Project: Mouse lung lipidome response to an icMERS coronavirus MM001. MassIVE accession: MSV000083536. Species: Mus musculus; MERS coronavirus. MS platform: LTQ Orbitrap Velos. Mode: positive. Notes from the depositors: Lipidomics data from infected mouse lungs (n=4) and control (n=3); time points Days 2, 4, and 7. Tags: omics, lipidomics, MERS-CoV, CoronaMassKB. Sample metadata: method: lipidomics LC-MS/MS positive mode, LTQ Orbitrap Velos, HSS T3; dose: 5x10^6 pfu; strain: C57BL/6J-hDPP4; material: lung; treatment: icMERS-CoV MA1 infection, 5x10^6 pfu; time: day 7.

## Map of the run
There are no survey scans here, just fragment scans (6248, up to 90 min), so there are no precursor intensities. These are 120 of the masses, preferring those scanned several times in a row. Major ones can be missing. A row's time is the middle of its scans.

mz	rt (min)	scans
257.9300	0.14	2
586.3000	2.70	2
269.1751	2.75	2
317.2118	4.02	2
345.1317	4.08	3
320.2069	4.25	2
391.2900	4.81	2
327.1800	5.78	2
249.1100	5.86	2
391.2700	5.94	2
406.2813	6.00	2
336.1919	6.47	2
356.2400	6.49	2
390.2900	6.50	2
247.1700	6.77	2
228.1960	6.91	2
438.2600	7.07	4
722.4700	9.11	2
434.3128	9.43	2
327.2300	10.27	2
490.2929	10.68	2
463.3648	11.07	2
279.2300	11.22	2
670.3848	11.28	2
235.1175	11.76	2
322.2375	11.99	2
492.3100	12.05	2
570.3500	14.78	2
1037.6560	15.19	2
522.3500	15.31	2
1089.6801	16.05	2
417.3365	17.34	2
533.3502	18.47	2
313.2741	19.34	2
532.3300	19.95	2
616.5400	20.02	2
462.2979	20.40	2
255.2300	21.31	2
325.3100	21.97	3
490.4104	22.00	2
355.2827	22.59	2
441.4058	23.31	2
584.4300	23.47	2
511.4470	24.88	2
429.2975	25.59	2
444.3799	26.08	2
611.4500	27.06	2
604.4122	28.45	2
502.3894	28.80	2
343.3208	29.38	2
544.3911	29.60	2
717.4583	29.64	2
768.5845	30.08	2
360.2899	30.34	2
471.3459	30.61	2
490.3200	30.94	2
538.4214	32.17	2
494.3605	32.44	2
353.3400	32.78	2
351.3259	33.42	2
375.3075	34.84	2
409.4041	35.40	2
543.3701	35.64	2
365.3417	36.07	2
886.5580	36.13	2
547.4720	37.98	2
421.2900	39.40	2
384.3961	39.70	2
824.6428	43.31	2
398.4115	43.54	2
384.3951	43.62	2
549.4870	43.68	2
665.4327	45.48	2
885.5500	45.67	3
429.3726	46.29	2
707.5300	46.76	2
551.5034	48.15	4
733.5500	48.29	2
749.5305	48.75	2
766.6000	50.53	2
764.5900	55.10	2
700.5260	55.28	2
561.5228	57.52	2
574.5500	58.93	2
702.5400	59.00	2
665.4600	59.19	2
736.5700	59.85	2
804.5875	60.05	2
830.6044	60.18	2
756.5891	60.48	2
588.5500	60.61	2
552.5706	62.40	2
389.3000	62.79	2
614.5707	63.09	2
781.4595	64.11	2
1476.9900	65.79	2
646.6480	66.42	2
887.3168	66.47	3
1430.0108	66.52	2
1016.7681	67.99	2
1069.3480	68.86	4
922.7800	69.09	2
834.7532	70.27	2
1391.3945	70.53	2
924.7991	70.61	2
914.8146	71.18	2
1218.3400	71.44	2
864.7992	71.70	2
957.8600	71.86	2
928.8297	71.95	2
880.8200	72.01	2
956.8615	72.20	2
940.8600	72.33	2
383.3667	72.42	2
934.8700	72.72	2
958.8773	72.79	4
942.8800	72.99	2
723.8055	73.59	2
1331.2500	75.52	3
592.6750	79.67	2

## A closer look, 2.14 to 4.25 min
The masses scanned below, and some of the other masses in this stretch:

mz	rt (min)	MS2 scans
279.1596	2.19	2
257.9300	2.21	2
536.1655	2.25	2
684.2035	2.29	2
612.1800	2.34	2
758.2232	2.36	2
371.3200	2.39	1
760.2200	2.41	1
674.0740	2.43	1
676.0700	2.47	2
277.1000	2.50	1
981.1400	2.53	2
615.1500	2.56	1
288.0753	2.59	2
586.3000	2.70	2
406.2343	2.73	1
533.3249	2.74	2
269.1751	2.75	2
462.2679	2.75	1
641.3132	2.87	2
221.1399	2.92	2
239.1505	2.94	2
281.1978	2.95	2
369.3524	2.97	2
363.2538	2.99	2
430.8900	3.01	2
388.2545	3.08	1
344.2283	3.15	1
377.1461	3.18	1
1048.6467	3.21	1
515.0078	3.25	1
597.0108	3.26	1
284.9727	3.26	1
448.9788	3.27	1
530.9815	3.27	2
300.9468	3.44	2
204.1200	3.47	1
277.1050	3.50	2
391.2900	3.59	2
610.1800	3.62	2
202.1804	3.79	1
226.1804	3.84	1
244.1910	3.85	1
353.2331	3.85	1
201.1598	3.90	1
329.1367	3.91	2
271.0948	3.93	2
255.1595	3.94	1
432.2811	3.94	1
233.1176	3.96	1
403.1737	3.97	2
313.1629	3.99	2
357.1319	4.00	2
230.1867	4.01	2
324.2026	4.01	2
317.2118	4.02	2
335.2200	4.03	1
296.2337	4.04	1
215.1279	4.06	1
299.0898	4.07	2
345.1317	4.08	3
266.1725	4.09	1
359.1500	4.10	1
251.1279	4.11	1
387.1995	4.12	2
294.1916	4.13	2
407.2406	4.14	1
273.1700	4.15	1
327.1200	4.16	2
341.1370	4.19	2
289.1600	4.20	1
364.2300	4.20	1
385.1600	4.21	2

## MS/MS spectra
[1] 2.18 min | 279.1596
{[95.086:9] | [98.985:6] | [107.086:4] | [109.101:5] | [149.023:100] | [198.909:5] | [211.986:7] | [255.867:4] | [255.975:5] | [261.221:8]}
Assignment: Likely formula C16H22O4 ([M+H]+, ion C16H23O4+). Likely class: Benzene and substituted derivatives.
Annotated peaks: m/z 95.086 C7H11+ | m/z 107.086 C8H11+ | m/z 109.101 C8H13+ | m/z 149.023 C8H5O3+
Possible structures for C16H22O4 [M+H]+ (probability): Dibutyl phthalate, CCCCOC(=O)c1ccccc1C(=O)OCCCC (0.09) | Octyl hydrogen phthalate, CCCCCCCCOC(=O)c1ccccc1C(=O)O (0.05) | Diisobutyl phthalate, CC(C)COC(=O)c1ccccc1C(=O)OCC(C)C (0.04) | something else (0.82)

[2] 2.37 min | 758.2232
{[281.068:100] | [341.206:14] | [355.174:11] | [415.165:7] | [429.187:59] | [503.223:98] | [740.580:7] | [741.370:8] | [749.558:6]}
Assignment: Reads as siloxane background ion. A better scan would help confirm this.

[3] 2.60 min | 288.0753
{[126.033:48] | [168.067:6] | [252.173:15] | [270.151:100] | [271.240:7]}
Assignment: Ion formula C8H18NO8S+; adduct and structure open. A better scan would help confirm this. Some main peaks are unassigned, so the spectrum may be mixed.

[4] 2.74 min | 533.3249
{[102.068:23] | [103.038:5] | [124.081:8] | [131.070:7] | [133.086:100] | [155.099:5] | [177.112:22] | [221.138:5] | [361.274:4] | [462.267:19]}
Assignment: Best ion formula, uncertain: C26H49N2O7S+.
Annotated peaks: m/z 103.038 C4H7O3+ | m/z 131.070 C6H11O3+ | m/z 361.274 C23H37O3+ | m/z 462.267 C26H40NO4S+
Possible structures for C26H45NO7S [M+NH4]+ (probability): CC(CCC(=O)NCCS(=O)(=O)O)C1CCC2C3CC(O)C4CC(O)CCC4(C)C3CC(O)C12C (0.13) | taurohyocholic acid, CC(CCC(=O)NCCS(=O)(=O)O)C1CCC2C3C(O)C(O)C4CC(O)CCC4(C)C3CCC12C (0.06) | CC(CCC(=O)NCCS(=O)(=O)O)C1C(O)CC2C3C(O)CC4CC(O)CCC4(C)C3CCC21C (0.03) | something else (0.78)

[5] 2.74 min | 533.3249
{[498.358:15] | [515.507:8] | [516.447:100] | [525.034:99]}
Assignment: Best ion formula, uncertain: C26H49N2O7S+. Some main peaks are unassigned, so the spectrum may be mixed.

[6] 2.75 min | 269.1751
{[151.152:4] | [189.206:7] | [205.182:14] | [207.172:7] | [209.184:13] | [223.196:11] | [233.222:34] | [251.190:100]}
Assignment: Ion formula C15H25O4+; adduct and structure open. A better scan would help confirm this. Some main peaks are unassigned, so the spectrum may be mixed.

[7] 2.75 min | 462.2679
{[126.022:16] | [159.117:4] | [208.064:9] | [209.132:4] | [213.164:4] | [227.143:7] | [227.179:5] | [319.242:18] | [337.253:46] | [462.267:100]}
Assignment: Best ion formula, uncertain: C26H40NO4S+.
Annotated peaks: m/z 126.022 C2H8NO3S+ | m/z 159.117 C12H15+ | m/z 208.064 C7H14NO4S+ | m/z 209.132 C16H17+ | m/z 213.164 C16H21+ | m/z 227.143 C16H19O+ | m/z 227.179 C17H23+ | m/z 319.242 C24H31+ | m/z 337.253 C24H33O+ | m/z 462.267 C26H40NO4S+ (precursor)

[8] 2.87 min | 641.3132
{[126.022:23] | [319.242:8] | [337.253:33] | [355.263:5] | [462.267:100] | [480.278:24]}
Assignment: Best ion formula, uncertain: C28H53N2O10S2+.
Annotated peaks: m/z 126.022 C2H8NO3S+
Possible structures for C28H49NO10S2 [M+NH4]+ (probability): CC(CCC(=O)NCCS(=O)(=O)O)C1CCC2C3C(O)CC4CC(OS(=O)(=O)CCO)CCC4(C)C3CC(O)C12C (in silico) (0.15) | something else (0.85)

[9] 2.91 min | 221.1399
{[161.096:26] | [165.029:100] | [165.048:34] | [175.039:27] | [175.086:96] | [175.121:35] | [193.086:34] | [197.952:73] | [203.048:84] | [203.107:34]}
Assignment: Unknown.

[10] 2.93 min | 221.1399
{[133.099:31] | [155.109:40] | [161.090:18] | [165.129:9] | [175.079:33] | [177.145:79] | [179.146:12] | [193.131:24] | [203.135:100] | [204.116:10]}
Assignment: Best ion formula, uncertain: C10H21O5+. Another ion of the same compound would help confirm this. Some main peaks are unassigned, so the spectrum may be mixed.

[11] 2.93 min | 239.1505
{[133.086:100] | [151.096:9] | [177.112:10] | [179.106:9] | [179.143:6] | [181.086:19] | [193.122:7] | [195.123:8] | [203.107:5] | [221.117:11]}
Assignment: [M+H]+ of C10H22O6, probably pentaethylene glycol, OCCOCCOCCOCCOCCO. Likely class: Organooxygen compounds.
Annotated peaks: m/z 133.086 C6H13O3+ from *CCOCCOCCO | m/z 151.096 C6H15O4+ from *OCCOCCOCCO | m/z 177.112 C8H17O4+ from *CCOCCOCCOCCO | m/z 195.123 C8H19O5+ (C2H4O lost)
Possible structures for C10H22O6 [M+H]+ (probability): pentaethylene glycol, OCCOCCOCCOCCOCCO (0.86) | something else (0.14)

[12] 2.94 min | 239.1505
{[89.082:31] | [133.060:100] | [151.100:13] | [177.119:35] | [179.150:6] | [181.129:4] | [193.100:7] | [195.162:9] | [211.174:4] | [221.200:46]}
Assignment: Ion formula C10H23O6+; adduct and structure open. A better scan would help confirm this. Some main peaks are unassigned, so the spectrum may be mixed.

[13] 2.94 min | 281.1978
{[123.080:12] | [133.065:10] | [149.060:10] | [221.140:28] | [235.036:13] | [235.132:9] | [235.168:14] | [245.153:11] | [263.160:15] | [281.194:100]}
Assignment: Not annotated.

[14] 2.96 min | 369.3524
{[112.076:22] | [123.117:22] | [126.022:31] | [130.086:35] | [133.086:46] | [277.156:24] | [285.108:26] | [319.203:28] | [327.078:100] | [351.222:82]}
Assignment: Small ions: 123.117 C9H15+.

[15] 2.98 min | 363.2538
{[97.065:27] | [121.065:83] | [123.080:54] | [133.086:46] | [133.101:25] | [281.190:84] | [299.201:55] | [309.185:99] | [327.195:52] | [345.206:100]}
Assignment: Small ions: 133.101 C10H13+.

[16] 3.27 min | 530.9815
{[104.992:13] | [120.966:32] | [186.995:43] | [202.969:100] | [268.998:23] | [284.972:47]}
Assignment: Reads as inorganic or metal-containing ion.

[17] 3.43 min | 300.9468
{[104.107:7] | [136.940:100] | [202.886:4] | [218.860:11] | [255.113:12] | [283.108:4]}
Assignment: Probably not a sample metabolite as such: salt cluster ion, C6H9O6Na2K2+.

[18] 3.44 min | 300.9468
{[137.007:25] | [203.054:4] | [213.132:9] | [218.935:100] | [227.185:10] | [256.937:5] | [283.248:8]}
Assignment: Probably not a sample metabolite as such: salt cluster ion, C6H9O6Na2K2+. A better scan would help confirm this.

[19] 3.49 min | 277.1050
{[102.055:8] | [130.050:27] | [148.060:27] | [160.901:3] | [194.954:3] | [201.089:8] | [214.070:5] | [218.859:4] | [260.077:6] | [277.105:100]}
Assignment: Formula candidates: C9H18N4O4P+ 0.08. Small ions: 130.050 C5H8NO3+, 102.055 C4H8NO2+.

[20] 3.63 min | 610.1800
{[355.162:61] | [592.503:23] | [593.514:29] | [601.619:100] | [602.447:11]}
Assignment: Reads as siloxane background ion. A better scan would help confirm this.

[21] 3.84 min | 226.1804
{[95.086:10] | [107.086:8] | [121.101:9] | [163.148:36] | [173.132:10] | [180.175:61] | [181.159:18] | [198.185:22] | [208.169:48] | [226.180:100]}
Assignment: Ion formula C13H24NO2+; adduct and structure open.
Annotated peaks: m/z 95.086 C7H11+ | m/z 107.086 C8H11+ | m/z 121.101 C9H13+ | m/z 163.148 C12H19+ (CH5NO2 lost) | m/z 173.132 C13H17+ (2 H2O + NH3 lost) | m/z 180.175 C12H22N+ (CH2O2 lost) | m/z 181.159 C12H21O+ (CH3NO lost) | m/z 198.185 C12H24NO+ (CO lost) | m/z 208.169 C13H22NO+ (H2O lost) | m/z 226.180 C13H24NO2+ (precursor)

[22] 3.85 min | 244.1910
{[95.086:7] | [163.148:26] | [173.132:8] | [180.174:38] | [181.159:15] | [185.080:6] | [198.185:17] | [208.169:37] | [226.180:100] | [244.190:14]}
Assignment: Likely formula C13H25NO3 ([M+H]+, ion C13H26NO3+). Likely class: Fatty Acyls.
Annotated peaks: m/z 95.086 C7H11+ | m/z 163.148 C12H19+ | m/z 173.132 C13H17+ | m/z 180.174 C12H22N+ (CH2O2 + H2O lost) | m/z 181.159 C12H21O+ (CH5NO2 lost) | m/z 198.185 C12H24NO+ (CH2O2 lost) | m/z 208.169 C13H22NO+ (2 H2O lost) | m/z 226.180 C13H24NO2+ (H2O lost) | m/z 244.190 C13H26NO3+ (precursor)
Possible structures for C13H25NO3 [M+H]+ (probability): 13-amino-13-oxotridecanoic acid, NC(=O)CCCCCCCCCCCC(=O)O (in silico) (0.21) | something else (0.79)

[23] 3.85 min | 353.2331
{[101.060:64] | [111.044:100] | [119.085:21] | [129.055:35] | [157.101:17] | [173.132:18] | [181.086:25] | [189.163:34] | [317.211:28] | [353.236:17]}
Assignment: Best ion formula, uncertain: C20H33O5+.
Annotated peaks: m/z 101.060 C5H9O2+ | m/z 111.044 C6H7O2+ | m/z 119.085 C9H11+ | m/z 129.055 C6H9O3+ | m/z 157.101 C12H13+ | m/z 173.132 C13H17+ | m/z 181.086 C10H13O3+ | m/z 189.163 C14H21+ | m/z 317.211 C20H29O3+ (2 H2O lost) | m/z 353.236 C20H33O5+ (precursor)

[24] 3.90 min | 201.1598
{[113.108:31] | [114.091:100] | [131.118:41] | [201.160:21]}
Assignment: Likely formula C10H20N2O2 ([M+H]+, ion C10H21N2O2+).
Annotated peaks: m/z 113.108 C6H13N2+ (C4H8O2 lost) | m/z 114.091 C6H12NO+ (C4H9NO lost) | m/z 131.118 C6H15N2O+ (C4H6O lost) | m/z 201.160 C10H21N2O2+ (precursor)

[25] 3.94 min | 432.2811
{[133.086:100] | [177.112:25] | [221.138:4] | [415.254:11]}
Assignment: Nonaethylene glycol, OCCOCCOCCOCCOCCOCCOCCOCCOCCO or a close isomer (C18H38O10, [M+NH4]+).
Annotated peaks: m/z 133.086 C6H13O3+ | m/z 177.112 C8H17O4+ | m/z 221.138 C10H21O5+ | m/z 415.254 C18H39O10+ (NH3 lost)
Possible structures for C18H38O10 [M+NH4]+ (probability): Nonaethylene glycol, OCCOCCOCCOCCOCCOCCOCCOCCOCCO (0.46) | something else (0.54)

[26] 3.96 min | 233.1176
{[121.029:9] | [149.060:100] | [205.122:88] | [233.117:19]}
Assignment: Ion formula C14H17O3+; adduct and structure open. Likely class: Organooxygen compounds.
Annotated peaks: m/z 121.029 C7H5O2+ | m/z 149.060 C9H9O2+ (C5H8O lost) | m/z 205.122 C13H17O2+ (CO lost) | m/z 233.117 C14H17O3+ (precursor)

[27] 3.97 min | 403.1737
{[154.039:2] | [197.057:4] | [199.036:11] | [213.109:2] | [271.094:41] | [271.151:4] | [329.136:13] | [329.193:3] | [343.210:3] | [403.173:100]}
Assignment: Formula candidates: C20H28NaO7+ 0.10.

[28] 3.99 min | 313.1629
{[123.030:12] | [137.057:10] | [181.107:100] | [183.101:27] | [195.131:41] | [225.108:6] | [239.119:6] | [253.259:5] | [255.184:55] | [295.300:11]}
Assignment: Likely formula C14H26O6 ([M+Na]+, ion C14H26NaO6+). A better scan would help confirm this.
Annotated peaks: m/z 123.030 C3H7O5+ | m/z 137.057 C6H10NaO2+ | m/z 181.107 C7H17O5+ | m/z 183.101 C10H15O3+ | m/z 225.108 C10H18NaO4+ (C4H8O2 lost)

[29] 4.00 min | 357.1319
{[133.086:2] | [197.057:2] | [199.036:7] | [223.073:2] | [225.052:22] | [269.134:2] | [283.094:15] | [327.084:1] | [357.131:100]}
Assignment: Formula candidates: C18H22NaO6+ 0.11.

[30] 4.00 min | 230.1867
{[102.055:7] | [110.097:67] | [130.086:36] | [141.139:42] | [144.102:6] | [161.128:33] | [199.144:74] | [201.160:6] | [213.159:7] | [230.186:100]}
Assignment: Likely formula C11H23N3O2 ([M+H]+, ion C11H24N3O2+).
Annotated peaks: m/z 102.055 C4H8NO2+ | m/z 110.097 C7H12N+ | m/z 130.086 C6H12NO2+ | m/z 141.139 C8H17N2+ (C3H7NO2 lost) | m/z 144.102 C7H14NO2+ (C4H10N2 lost) | m/z 161.128 C7H17N2O2+ (C4H7N lost) | m/z 199.144 C10H19N2O2+ (CH5N lost) | m/z 201.160 C10H21N2O2+ (CH3N lost) | m/z 213.159 C11H21N2O2+ (NH3 lost) | m/z 230.186 C11H24N3O2+ (precursor)

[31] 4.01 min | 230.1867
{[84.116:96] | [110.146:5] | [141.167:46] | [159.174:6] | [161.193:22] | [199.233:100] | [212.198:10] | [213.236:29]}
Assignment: Best ion formula, uncertain: C11H24N3O2+. A better scan would help confirm this. Some main peaks are unassigned, so the spectrum may be mixed.

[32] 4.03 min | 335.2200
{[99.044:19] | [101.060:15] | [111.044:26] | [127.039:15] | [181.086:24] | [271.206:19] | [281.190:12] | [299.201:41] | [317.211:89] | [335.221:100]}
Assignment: Ion formula C20H31O4+; adduct and structure open.
Annotated peaks: m/z 99.044 C5H7O2+ | m/z 101.060 C5H9O2+ | m/z 111.044 C6H7O2+ | m/z 127.039 C6H7O3+ | m/z 181.086 C10H13O3+ | m/z 271.206 C19H27O+ (CH2O2 + H2O lost) | m/z 281.190 C20H25O+ (3 H2O lost) | m/z 299.201 C20H27O2+ (2 H2O lost) | m/z 317.211 C20H29O3+ (H2O lost) | m/z 335.221 C20H31O4+ (precursor)

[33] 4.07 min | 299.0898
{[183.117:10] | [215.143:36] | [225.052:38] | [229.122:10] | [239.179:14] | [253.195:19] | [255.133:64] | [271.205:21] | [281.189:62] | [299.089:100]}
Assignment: Unassigned.

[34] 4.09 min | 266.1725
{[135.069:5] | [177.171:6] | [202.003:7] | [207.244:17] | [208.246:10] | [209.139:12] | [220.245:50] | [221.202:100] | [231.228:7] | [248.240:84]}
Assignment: Best ion formula, uncertain: C13H25NNaO3+. Another ion of the same compound would help confirm this. Some main peaks are unassigned, so the spectrum may be mixed.

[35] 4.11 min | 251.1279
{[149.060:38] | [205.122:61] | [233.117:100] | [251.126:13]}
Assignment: Likely formula C14H18O4 ([M+H]+, ion C14H19O4+). Likely class: Organooxygen compounds.
Annotated peaks: m/z 149.060 C9H9O2+ | m/z 205.122 C13H17O2+ (CH2O2 lost) | m/z 233.117 C14H17O3+ (H2O lost) | m/z 251.126 C14H19O4+ (precursor)
Possible structures for C14H18O4 [M+H]+ (probability): 5-(4-ethoxyphenyl)-3-methyl-5-oxopentanoic acid, CCOc1ccc(C(=O)CC(C)CC(=O)O)cc1 (0.22) | 6-(4-ethoxyphenyl)-6-oxohexanoic acid, CCOc1ccc(C(=O)CCCCC(=O)O)cc1 (0.17) | something else (0.61)

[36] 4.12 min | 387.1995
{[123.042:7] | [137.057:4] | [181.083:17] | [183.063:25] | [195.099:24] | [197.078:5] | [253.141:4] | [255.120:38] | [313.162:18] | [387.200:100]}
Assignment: Likely formula C17H32O8 ([M+Na]+, ion C17H32NaO8+).
Annotated peaks: m/z 123.042 C5H8NaO2+ | m/z 137.057 C6H10NaO2+ | m/z 181.083 C8H14NaO3+ | m/z 183.063 C7H12NaO4+ | m/z 195.099 C9H16NaO3+ | m/z 197.078 C8H14NaO4+ | m/z 253.141 C12H22NaO4+ | m/z 255.120 C11H20NaO5+ | m/z 313.162 C14H26NaO6+ (C3H6O2 lost) | m/z 387.200 C17H32NaO8+ (precursor)

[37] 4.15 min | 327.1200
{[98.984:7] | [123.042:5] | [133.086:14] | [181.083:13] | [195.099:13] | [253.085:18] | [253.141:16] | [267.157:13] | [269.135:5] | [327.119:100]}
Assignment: Best ion formula, uncertain: C17H20NaO5+.
Annotated peaks: m/z 123.042 C5H8NaO2+ | m/z 181.083 C8H14NaO3+ | m/z 195.099 C9H16NaO3+ | m/z 327.119 C17H20NaO5+ (precursor)

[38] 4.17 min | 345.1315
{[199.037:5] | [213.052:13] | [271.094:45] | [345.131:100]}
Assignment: Formula candidates: C12H26O9P+ 0.21.

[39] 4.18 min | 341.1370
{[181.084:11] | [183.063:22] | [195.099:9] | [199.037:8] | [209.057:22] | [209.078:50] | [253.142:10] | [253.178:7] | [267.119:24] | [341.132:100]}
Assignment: Best ion formula, uncertain: C15H26KO6+. Another ion of the same compound would help confirm this.

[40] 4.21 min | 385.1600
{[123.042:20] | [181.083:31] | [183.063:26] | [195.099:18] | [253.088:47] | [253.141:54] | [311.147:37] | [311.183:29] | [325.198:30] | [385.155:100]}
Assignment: Best ion formula, uncertain: C17H25N2O8+. The call may need more than this one scan.

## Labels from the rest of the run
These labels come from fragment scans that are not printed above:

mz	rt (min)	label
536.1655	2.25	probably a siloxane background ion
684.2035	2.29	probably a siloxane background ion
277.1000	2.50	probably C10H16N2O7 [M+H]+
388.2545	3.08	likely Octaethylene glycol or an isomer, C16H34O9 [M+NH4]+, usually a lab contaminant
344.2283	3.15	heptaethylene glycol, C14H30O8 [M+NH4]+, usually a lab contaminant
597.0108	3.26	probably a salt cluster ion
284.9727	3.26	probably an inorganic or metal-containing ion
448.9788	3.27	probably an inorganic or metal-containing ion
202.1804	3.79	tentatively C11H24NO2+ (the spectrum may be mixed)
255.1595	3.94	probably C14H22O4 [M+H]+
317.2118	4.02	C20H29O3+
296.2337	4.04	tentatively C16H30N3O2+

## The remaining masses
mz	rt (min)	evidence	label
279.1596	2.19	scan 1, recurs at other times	probably C16H22O4 [M+H]+ (perhaps background, or a peak's tail)
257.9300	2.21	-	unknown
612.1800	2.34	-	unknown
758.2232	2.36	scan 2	probably a siloxane background ion
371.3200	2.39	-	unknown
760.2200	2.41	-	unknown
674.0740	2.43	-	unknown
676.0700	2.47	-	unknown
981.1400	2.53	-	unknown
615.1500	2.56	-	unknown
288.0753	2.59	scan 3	probably C8H18NO8S+ (the spectrum may be mixed)
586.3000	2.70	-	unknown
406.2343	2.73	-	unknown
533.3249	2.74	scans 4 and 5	tentatively C26H49N2O7S+
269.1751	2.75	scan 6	probably C15H25O4+ (the spectrum may be mixed)
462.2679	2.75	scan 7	tentatively C26H40NO4S+
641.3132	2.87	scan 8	tentatively C28H53N2O10S2+
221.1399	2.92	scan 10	tentatively C10H21O5+ (the spectrum may be mixed)
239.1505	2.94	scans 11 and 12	likely pentaethylene glycol, C10H22O6 [M+H]+, usually a lab contaminant
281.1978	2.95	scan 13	unknown
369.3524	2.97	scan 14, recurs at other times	unknown (perhaps background, or a peak's tail)
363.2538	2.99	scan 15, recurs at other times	unknown (perhaps background, or a peak's tail)
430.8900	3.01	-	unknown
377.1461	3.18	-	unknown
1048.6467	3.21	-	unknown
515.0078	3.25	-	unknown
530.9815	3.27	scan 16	probably an inorganic or metal-containing ion
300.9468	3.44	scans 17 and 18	probably a salt cluster ion
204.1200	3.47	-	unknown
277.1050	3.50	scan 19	unknown
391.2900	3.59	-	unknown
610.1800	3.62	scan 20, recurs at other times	probably a siloxane background ion (perhaps background, or a peak's tail)
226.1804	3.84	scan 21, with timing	probably [M+H-H2O]+ of the molecule that gives 244.1910 (C13H25NO3)
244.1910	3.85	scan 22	probably C13H25NO3 [M+H]+
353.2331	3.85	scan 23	tentatively C20H33O5+
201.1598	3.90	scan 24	probably C10H20N2O2 [M+H]+
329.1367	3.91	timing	probably [M+K]+ of the molecule that gives 313.1629 (C14H26O6)
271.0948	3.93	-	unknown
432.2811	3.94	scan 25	Nonaethylene glycol or an isomer, C18H38O10 [M+NH4]+, usually a lab contaminant
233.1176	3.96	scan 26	C14H17O3+
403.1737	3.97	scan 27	unknown
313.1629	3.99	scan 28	probably C14H26O6 [M+Na]+
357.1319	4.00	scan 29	unknown
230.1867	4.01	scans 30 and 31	probably C11H23N3O2 [M+H]+
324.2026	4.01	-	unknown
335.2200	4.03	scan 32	C20H31O4+
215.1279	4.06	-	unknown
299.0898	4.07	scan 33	unknown
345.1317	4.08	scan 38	unknown
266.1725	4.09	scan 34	tentatively C13H25NNaO3+ (the spectrum may be mixed)
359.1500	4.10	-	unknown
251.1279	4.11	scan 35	probably C14H18O4 [M+H]+
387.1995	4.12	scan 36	probably C17H32O8 [M+Na]+
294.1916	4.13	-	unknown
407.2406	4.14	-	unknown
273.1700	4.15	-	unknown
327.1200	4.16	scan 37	tentatively C17H20NaO5+
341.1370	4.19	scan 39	tentatively C15H26KO6+
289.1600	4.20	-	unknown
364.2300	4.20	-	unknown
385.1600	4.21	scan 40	tentatively C17H25N2O8+

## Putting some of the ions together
- At 3.85 min, 2 masses probably come from one molecule, C13H25NO3: 244.1910 [M+H]+ and 226.1804 [M+H-H2O]+.
- At 3.99 min, 2 masses probably come from one molecule, C14H26O6: 313.1629 [M+Na]+ and 329.1367 [M+K]+.